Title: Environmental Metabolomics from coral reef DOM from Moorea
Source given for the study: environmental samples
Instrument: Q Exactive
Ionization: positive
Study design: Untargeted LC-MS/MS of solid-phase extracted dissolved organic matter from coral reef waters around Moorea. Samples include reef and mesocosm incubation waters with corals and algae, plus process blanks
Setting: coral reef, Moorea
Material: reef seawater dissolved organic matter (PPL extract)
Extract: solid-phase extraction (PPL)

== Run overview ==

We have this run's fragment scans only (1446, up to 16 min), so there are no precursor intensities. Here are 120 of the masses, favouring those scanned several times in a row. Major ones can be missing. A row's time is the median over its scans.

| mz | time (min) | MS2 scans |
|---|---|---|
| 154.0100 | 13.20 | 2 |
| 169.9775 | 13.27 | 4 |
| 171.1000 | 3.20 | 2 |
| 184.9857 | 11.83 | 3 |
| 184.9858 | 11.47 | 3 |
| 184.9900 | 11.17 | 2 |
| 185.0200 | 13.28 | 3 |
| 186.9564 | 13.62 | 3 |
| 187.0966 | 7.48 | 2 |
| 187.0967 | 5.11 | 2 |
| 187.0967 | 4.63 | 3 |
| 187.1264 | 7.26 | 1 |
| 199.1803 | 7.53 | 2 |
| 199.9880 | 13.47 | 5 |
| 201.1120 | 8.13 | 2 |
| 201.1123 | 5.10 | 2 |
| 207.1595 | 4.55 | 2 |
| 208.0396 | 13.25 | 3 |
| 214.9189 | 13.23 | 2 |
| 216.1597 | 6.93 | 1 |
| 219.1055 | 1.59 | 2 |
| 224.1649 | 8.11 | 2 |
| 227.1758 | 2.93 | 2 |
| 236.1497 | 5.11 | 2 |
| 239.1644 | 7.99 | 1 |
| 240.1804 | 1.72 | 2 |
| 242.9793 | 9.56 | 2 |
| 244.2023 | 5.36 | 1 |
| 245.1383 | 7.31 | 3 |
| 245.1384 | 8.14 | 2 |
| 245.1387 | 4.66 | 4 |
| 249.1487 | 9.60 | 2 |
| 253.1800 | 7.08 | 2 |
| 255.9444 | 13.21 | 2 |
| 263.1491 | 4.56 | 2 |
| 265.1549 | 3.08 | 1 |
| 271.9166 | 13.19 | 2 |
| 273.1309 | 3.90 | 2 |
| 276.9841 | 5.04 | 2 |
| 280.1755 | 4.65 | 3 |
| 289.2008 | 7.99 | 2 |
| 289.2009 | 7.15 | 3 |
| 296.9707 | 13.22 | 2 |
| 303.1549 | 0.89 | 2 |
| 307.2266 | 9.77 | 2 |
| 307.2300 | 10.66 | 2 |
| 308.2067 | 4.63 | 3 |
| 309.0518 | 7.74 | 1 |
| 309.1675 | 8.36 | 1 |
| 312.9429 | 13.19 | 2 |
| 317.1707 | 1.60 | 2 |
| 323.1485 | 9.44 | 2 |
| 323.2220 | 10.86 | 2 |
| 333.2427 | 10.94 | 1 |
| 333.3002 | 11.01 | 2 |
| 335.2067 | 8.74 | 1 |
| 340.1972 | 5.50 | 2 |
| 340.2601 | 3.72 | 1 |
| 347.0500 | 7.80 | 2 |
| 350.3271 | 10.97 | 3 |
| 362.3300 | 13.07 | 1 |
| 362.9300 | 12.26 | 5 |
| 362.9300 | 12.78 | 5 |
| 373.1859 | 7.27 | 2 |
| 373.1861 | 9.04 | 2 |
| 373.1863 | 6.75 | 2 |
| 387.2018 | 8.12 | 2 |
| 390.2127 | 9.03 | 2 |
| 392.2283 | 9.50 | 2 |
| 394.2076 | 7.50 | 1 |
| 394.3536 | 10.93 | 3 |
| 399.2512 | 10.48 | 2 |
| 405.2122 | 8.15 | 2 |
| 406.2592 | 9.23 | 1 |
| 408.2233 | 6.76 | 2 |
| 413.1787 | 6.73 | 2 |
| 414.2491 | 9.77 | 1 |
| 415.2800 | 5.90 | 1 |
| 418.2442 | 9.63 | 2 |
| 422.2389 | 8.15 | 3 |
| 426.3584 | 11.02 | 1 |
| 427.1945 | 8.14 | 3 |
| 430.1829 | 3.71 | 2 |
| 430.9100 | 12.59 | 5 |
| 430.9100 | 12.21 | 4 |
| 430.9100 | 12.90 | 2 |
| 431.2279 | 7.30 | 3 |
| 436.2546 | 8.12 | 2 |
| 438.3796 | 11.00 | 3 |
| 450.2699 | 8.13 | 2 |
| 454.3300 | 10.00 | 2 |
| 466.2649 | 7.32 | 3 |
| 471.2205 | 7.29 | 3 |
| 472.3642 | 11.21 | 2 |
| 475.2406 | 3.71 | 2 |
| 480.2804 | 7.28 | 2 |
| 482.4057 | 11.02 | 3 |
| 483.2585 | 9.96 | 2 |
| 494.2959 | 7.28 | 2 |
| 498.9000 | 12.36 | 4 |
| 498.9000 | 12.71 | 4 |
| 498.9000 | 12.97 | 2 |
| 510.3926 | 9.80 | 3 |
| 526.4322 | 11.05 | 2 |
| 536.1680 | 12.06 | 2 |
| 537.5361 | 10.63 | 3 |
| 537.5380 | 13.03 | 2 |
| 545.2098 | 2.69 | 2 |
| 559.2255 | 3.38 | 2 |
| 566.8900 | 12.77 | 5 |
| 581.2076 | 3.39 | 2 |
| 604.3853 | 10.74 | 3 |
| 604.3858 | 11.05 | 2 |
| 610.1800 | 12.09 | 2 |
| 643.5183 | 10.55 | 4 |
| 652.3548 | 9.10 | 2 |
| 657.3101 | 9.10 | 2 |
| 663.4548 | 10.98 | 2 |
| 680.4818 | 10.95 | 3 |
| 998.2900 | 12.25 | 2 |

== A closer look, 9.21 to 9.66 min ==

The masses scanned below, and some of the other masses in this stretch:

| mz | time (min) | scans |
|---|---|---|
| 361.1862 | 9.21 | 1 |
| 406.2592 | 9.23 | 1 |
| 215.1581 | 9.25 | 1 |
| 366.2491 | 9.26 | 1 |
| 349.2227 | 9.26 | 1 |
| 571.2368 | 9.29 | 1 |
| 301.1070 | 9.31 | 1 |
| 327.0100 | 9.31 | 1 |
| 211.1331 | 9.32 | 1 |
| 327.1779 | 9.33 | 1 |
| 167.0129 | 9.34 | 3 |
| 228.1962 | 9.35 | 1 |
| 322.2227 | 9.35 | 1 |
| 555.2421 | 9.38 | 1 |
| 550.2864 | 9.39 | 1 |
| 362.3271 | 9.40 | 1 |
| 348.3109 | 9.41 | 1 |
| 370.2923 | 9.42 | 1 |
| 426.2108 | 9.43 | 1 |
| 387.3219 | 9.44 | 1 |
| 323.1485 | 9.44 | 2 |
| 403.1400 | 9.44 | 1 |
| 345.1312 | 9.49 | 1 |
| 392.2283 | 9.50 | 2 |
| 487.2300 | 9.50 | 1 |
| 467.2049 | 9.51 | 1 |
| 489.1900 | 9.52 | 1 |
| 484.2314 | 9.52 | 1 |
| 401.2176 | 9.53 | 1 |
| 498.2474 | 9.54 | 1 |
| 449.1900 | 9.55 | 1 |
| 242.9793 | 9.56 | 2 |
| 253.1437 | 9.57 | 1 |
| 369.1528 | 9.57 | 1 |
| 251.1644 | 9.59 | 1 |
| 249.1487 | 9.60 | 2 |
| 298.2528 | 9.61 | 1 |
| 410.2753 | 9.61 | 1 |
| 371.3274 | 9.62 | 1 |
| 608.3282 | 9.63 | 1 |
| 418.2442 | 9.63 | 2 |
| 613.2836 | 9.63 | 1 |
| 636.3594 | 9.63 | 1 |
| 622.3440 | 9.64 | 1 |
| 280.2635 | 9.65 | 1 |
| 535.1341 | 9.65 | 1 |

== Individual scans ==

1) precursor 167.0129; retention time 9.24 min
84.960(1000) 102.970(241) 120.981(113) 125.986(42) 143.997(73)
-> Likely inorganic or metal-containing ion.

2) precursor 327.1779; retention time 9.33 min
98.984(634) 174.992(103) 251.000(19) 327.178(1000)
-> [M+Na]+ of C15H28O6; a weak lead is 6-oxo-6-[2-(2-pentoxyethoxy)ethoxy]hexanoic acid, CCCCCOCCOCCOC(=O)CCCCC(=O)O or something close to it. Another ion of the same compound would help confirm this.

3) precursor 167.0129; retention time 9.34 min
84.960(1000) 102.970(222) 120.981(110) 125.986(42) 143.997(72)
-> Likely inorganic or metal-containing ion.

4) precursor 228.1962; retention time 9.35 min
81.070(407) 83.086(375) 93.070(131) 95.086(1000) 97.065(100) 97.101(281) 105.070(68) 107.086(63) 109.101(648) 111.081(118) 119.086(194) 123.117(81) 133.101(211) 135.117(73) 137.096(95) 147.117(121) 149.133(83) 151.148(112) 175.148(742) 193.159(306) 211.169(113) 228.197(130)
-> The ion is C13H26NO2+. Class: Fatty Acyls.
Assigned peaks: 81.070 C6H9+; 83.086 C6H11+; 93.070 C7H9+; 95.086 C7H11+; 97.065 C6H9O+; 97.101 C7H13+; 105.070 C8H9+; 107.086 C8H11+; 109.101 C8H13+; 111.081 C7H11O+; 119.086 C9H11+; 123.117 C9H15+; 133.101 C10H13+; 135.117 C10H15+; 147.117 C11H15+; 149.133 C11H17+; 151.148 C11H19+ (C2H7NO2 lost); 175.148 C13H19+ (2 H2O + NH3 lost); 193.159 C13H21O+ (H2O + NH3 lost); 211.169 C13H23O2+ (NH3 lost); 228.197 C13H26NO2+ precursor

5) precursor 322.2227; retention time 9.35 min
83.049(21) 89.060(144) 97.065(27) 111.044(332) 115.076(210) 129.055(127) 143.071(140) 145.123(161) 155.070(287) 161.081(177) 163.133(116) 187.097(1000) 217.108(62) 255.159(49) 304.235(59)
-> Elutes with scan 2, and the two masses fit one molecule, C15H28O6, as [M+Na]+ there and [M+NH4]+ here. The ion is then C15H32NO6+.
Assigned peaks: 89.060 C4H9O2+; 111.044 C6H7O2+; 115.076 C6H11O2+; 129.055 C6H9O3+; 143.071 C7H11O3+; 145.123 C8H17O2+; 155.070 C8H11O3+; 161.081 C7H13O4+; 163.133 C8H19O3+; 255.159 C14H23O4+

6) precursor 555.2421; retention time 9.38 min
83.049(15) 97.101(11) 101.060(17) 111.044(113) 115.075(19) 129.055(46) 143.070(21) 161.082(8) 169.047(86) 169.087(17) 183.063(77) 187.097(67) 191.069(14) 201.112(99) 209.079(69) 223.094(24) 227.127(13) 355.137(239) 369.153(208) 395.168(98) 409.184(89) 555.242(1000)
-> Likely formula C25H40O12 ([M+Na]+, ion C25H40NaO12+). Class: Carboxylic acids and derivatives.
Assigned peaks: 83.049 C5H7O+; 97.101 C7H13+; 101.060 C5H9O2+; 111.044 C6H7O2+; 115.075 C6H11O2+; 129.055 C6H9O3+; 143.070 C7H11O3+; 169.047 C6H10NaO4+; 169.087 C9H13O3+; 183.063 C7H12NaO4+; 187.097 C9H15O4+; 191.069 C9H12NaO3+; 201.112 C10H17O4+; 209.079 C9H14NaO4+; 223.094 C10H16NaO4+; 227.127 C12H19O4+; 355.137 C15H24NaO8+; 369.153 C16H26NaO8+; 395.168 C18H28NaO8+; 409.184 C19H30NaO8+; 555.242 C25H40NaO12+ precursor

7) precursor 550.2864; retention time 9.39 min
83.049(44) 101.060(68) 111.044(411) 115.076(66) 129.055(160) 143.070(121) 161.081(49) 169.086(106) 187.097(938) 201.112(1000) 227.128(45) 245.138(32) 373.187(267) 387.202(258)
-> Elutes with scan 6, and the two masses fit one molecule, C25H40O12, as [M+Na]+ there and [M+NH4]+ here. So this ion is probably C25H44NO12+.
Assigned peaks: 83.049 C5H7O+; 101.060 C5H9O2+; 111.044 C6H7O2+; 115.076 C6H11O2+; 129.055 C6H9O3+; 143.070 C7H11O3+; 161.081 C7H13O4+; 169.086 C9H13O3+; 187.097 C9H15O4+; 201.112 C10H17O4+; 227.128 C12H19O4+; 373.187 C18H29O8+; 387.202 C19H31O8+

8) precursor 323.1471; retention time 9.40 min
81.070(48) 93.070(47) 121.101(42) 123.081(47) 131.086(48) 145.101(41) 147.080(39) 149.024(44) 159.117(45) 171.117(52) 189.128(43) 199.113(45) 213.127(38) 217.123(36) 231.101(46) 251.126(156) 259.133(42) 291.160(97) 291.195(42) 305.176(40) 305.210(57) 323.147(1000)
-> Best ion formula, uncertain: C15H24NaO6+.
Assigned peaks: 81.070 C6H9+; 93.070 C7H9+; 121.101 C9H13+; 123.081 C8H11O+; 131.086 C10H11+; 145.101 C11H13+; 147.080 C10H11O+; 149.024 C8H5O3+; 159.117 C12H15+; 171.117 C13H15+; 189.128 C13H17O+; 217.123 C14H17O2+; 231.101 C14H15O3+; 251.126 C12H20NaO4+ (C3H4O2 lost); 323.147 C15H24NaO6+ precursor

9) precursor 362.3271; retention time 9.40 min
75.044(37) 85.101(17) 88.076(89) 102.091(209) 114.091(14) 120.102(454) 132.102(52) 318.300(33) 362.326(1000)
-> The ion is C20H44NO4+. Class: Organonitrogen compounds.
Assigned peaks: 75.044 C3H7O2+; 88.076 C4H10NO+; 102.091 C5H12NO+; 120.102 C5H14NO2+; 132.102 C6H14NO2+; 318.300 C18H40NO3+ (C2H4O lost); 362.326 C20H44NO4+ precursor

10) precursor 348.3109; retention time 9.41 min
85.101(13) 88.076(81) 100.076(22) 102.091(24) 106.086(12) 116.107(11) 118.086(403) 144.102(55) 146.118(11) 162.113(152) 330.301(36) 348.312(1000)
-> Likely formula C19H41NO4 ([M+H]+, ion C19H42NO4+). Class: Organooxygen compounds.
Assigned peaks: 88.076 C4H10NO+; 100.076 C5H10NO+; 102.091 C5H12NO+; 118.086 C5H12NO2+; 144.102 C7H14NO2+; 162.113 C7H16NO3+; 330.301 C19H40NO3+ (H2O lost); 348.312 C19H42NO4+ precursor
Candidates for C19H41NO4 [M+H]+, with the chance of each: 1-[bis(2-hydroxyethyl)amino]-3-dodecoxypropan-2-ol, CCCCCCCCCCCCOCC(O)CN(CCO)CCO: 0.47; something else: 0.53

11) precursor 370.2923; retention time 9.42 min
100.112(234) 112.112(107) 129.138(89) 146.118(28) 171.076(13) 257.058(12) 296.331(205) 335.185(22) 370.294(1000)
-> Comes out with scan 10, and together they fit one molecule, C19H41NO4, as [M+H]+ there and [M+Na]+ here. That would make the ion C19H41NNaO4+.
Assigned peaks: 100.112 C6H14N+; 112.112 C7H14N+; 146.118 C7H16NO2+; 370.294 C19H41NNaO4+ precursor

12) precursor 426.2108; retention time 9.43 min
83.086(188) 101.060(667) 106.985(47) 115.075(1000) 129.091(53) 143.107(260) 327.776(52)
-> By mass alone: 143.107 C8H15O2+, 129.091 C7H13O2+, 115.075 C6H11O2+, 101.060 C5H9O2+, 83.086 C6H11+. Candidate ion formulas, none certain: C25H32NO3S+ 0.39; C19H33NNaO8+ 0.27. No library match.

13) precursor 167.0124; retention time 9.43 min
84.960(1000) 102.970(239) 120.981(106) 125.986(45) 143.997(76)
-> Likely inorganic or metal-containing ion.

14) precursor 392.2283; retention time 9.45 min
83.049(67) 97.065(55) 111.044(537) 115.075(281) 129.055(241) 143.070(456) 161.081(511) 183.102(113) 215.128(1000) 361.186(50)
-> Likely formula C18H30O8 ([M+NH4]+, ion C18H34NO8+).
Assigned peaks: 83.049 C5H7O+; 97.065 C6H9O+; 111.044 C6H7O2+; 115.075 C6H11O2+; 129.055 C6H9O3+; 143.070 C7H11O3+; 161.081 C7H13O4+; 183.102 C10H15O3+; 215.128 C11H19O4+; 361.186 C17H29O8+ (CH5N lost)
Candidates for C18H30O8 [M+NH4]+, with the chance of each: COC(=O)CCCCC(=O)OCCCCOC(=O)CCCCC(=O)OC: 0.27; something else: 0.73

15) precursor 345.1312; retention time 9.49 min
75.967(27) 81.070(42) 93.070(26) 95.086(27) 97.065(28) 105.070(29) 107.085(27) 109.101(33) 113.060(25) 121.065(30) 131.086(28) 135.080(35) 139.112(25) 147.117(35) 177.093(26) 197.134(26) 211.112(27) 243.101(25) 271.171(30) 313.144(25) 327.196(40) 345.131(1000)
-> Best ion formula, uncertain: C17H22NaO6+.
Assigned peaks: 81.070 C6H9+; 93.070 C7H9+; 95.086 C7H11+; 97.065 C6H9O+; 105.070 C8H9+; 107.085 C8H11+; 109.101 C8H13+; 113.060 C6H9O2+; 121.065 C8H9O+; 131.086 C10H11+; 135.080 C9H11O+; 139.112 C9H15O+; 147.117 C11H15+; 197.134 C15H17+; 211.112 C15H15O+; 243.101 C15H15O3+; 345.131 C17H22NaO6+ precursor

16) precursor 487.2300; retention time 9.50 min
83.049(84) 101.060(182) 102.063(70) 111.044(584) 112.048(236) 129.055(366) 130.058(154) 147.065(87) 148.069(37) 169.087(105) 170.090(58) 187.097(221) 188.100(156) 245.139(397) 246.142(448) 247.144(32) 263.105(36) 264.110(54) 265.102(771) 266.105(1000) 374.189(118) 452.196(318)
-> By mass alone: 169.087 C9H13O3+, 147.065 C6H11O4+, 129.055 C6H9O3+, 111.044 C6H7O2+, 101.060 C5H9O2+, 83.049 C5H7O+. No confident formula. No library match.

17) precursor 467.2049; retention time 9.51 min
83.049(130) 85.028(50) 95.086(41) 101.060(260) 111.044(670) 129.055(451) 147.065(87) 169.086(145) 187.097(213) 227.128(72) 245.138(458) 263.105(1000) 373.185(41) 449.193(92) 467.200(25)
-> Best ion formula, uncertain: C22H36KO8+. Another ion of the same compound would help confirm this.
Assigned peaks: 83.049 C5H7O+; 85.028 C4H5O2+; 95.086 C7H11+; 101.060 C5H9O2+; 111.044 C6H7O2+; 129.055 C6H9O3+; 147.065 C6H11O4+; 169.086 C9H13O3+; 187.097 C9H15O4+; 227.128 C12H19O4+; 245.138 C12H21O5+; 263.105 C13H20KO3+; 373.185 C18H29O8+ (C4H7K lost); 449.193 C22H34KO7+ (H2O lost); 467.200 C22H36KO8+ precursor

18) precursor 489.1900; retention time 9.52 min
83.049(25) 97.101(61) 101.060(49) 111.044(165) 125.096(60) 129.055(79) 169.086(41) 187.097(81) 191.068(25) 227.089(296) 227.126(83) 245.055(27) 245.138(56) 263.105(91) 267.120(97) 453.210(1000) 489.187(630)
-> By mass alone: 129.055 C6H9O3+, 125.096 C8H13O+, 111.044 C6H7O2+, 97.101 C7H13+. No confident formula. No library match.

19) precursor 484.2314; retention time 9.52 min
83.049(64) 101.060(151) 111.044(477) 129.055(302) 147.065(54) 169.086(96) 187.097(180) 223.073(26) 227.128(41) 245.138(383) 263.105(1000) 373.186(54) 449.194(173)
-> Losses from the precursor: H2O + NH3 to 449.194. By mass alone: 129.055 C6H9O3+, 111.044 C6H7O2+, 101.060 C5H9O2+, 83.049 C5H7O+. Candidate ion formulas, none certain: C20H39NO10P+ 0.40; C25H35NNaO7+ 0.11. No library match.

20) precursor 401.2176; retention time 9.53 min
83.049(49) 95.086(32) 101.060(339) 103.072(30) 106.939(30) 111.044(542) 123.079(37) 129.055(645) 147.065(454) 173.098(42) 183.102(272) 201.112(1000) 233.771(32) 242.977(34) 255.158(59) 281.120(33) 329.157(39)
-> The ion is C20H33O8+. Class: Carboxylic acids and derivatives.
Assigned peaks: 83.049 C5H7O+; 101.060 C5H9O2+; 111.044 C6H7O2+; 129.055 C6H9O3+; 147.065 C6H11O4+; 183.102 C10H15O3+; 201.112 C10H17O4+

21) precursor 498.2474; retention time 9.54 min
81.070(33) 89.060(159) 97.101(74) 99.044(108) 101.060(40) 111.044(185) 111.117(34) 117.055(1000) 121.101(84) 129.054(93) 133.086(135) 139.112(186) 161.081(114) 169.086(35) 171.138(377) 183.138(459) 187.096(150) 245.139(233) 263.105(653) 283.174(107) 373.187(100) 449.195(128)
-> By mass alone: 171.138 C10H19O2+, 161.081 C7H13O4+, 139.112 C9H15O+, 133.086 C6H13O3+, 129.054 C6H9O3+, 121.101 C9H13+, 117.055 C5H9O3+, 111.044 C6H7O2+, 99.044 C5H7O2+, 97.101 C7H13+, 89.060 C4H9O2+. Candidate ion formulas, none certain: C21H41NO10P+ 0.42. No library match.

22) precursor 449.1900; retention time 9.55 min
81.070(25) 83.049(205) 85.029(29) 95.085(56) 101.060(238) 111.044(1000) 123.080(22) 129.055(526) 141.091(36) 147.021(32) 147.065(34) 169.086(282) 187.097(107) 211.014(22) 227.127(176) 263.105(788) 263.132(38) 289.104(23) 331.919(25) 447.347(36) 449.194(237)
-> By mass alone: 129.055 C6H9O3+, 111.044 C6H7O2+, 101.060 C5H9O2+, 95.085 C7H11+, 83.049 C5H7O+. No confident formula. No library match.

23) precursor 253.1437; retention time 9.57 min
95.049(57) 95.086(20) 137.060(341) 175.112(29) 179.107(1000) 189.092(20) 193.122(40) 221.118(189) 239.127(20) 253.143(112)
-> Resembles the [M+H-H2O]+ spectrum of Methyl jasmonate (CCC=CCC1C(=O)CCC1CC(=O)OC, m/z 207.1380); the precursor differs by +CH2O2. Ion formula C14H21O4+. The scaffold is a hypothesis.
Assigned peaks: 137.060 C8H9O2+; 175.112 C12H15O+ (C2H6O3 lost); 179.107 C11H15O2+ (C3H6O2 lost); 193.122 C12H17O2+ (C2H4O2 lost); 221.118 C13H17O3+ (CH4O lost); 253.143 C14H21O4+ precursor

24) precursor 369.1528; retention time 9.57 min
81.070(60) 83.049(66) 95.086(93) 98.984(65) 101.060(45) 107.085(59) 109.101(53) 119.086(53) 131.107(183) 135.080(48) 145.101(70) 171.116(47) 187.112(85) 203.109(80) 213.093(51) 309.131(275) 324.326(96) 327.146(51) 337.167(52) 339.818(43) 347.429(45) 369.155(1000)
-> Best ion formula, uncertain: C16H26NaO8+.
Assigned peaks: 81.070 C6H9+; 83.049 C5H7O+; 95.086 C7H11+; 101.060 C5H9O2+; 107.085 C8H11+; 109.101 C8H13+; 119.086 C9H11+; 131.107 C7H15O2+; 135.080 C9H11O+; 145.101 C11H13+; 187.112 C13H15O+; 309.131 C14H22NaO6+ (C2H4O2 lost); 369.155 C16H26NaO8+ precursor

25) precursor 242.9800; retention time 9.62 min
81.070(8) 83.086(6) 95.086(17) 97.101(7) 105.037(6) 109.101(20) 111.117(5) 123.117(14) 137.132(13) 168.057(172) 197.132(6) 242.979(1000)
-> No confident formula. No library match.

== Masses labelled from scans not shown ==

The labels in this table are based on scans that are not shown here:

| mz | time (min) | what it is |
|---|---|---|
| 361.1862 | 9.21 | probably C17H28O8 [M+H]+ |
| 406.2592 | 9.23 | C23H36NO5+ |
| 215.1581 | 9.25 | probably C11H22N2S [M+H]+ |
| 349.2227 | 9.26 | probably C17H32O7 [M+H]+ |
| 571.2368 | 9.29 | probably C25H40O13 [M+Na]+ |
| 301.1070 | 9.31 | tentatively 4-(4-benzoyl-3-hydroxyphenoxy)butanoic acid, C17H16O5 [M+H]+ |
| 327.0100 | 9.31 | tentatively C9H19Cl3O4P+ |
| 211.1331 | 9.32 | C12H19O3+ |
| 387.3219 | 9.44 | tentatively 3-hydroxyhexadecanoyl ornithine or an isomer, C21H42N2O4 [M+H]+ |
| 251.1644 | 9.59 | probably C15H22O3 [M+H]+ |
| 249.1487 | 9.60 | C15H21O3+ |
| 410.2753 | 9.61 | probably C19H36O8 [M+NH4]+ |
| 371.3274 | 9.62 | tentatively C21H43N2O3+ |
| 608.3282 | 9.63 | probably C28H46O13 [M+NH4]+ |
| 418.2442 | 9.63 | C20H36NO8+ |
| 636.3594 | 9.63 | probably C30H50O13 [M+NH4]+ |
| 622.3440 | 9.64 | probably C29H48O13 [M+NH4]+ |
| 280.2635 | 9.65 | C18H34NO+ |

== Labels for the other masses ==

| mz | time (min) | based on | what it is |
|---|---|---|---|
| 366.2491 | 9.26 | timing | probably [M+NH4]+ of the molecule that gives 349.2227 (C17H32O7) |
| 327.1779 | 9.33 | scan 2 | tentatively 6-oxo-6-[2-(2-pentoxyethoxy)ethoxy]hexanoic acid or an isomer, C15H28O6 [M+Na]+, usually a lab contaminant |
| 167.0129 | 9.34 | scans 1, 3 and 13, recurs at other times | probably an inorganic or metal-containing ion (perhaps background, or a peak's tail) |
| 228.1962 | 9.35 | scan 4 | C13H26NO2+ |
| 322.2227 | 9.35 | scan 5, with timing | probably [M+NH4]+ of the molecule that gives 327.1779 (C15H28O6), usually a lab contaminant |
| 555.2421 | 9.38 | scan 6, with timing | probably [M+Na]+ of the molecule that gives 550.2864 (C25H40O12) |
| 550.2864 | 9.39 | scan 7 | probably C25H40O12 [M+NH4]+ |
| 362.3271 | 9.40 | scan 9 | C20H44NO4+ |
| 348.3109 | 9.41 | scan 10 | probably C19H41NO4 [M+H]+ |
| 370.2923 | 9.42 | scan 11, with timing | probably [M+Na]+ of the molecule that gives 348.3109 (C19H41NO4) |
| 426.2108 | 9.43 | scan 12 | unknown |
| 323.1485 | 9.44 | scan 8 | tentatively C15H24NaO6+ |
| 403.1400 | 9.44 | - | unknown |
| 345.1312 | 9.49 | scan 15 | tentatively C17H22NaO6+ |
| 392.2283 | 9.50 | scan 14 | probably C18H30O8 [M+NH4]+ |
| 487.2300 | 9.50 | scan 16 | unknown |
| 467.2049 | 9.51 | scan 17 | tentatively C22H36KO8+ |
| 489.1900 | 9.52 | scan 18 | unknown |
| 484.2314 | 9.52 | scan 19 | unknown |
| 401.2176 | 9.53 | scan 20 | C20H33O8+ |
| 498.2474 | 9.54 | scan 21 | unknown |
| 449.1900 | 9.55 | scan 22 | unknown |
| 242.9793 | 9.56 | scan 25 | unknown |
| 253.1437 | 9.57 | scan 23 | C14H21O4+ |
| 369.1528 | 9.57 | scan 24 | tentatively C16H26NaO8+ |
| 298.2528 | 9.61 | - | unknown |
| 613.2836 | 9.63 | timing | probably [M+Na]+ of the molecule that gives 608.3282 (C28H46O13) |
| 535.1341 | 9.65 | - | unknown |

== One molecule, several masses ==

- At 9.26 min, 2 masses probably come from one molecule, C17H32O7: 349.2227 [M+H]+ and 366.2491 [M+NH4]+.
- At 9.33 min, 2 masses probably come from one molecule, tentatively 6-oxo-6-[2-(2-pentoxyethoxy)ethoxy]hexanoic acid or an isomer (C15H28O6), usually a lab contaminant: 327.1779 [M+Na]+ and 322.2227 [M+NH4]+.
- At 9.39 min, 2 masses probably come from one molecule, C25H40O12: 550.2864 [M+NH4]+ and 555.2421 [M+Na]+.
- At 9.41 min, 2 masses probably come from one molecule, C19H41NO4: 348.3109 [M+H]+ and 370.2923 [M+Na]+.
- At 9.63 min, 2 masses probably come from one molecule, C28H46O13: 608.3282 [M+NH4]+ and 613.2836 [M+Na]+.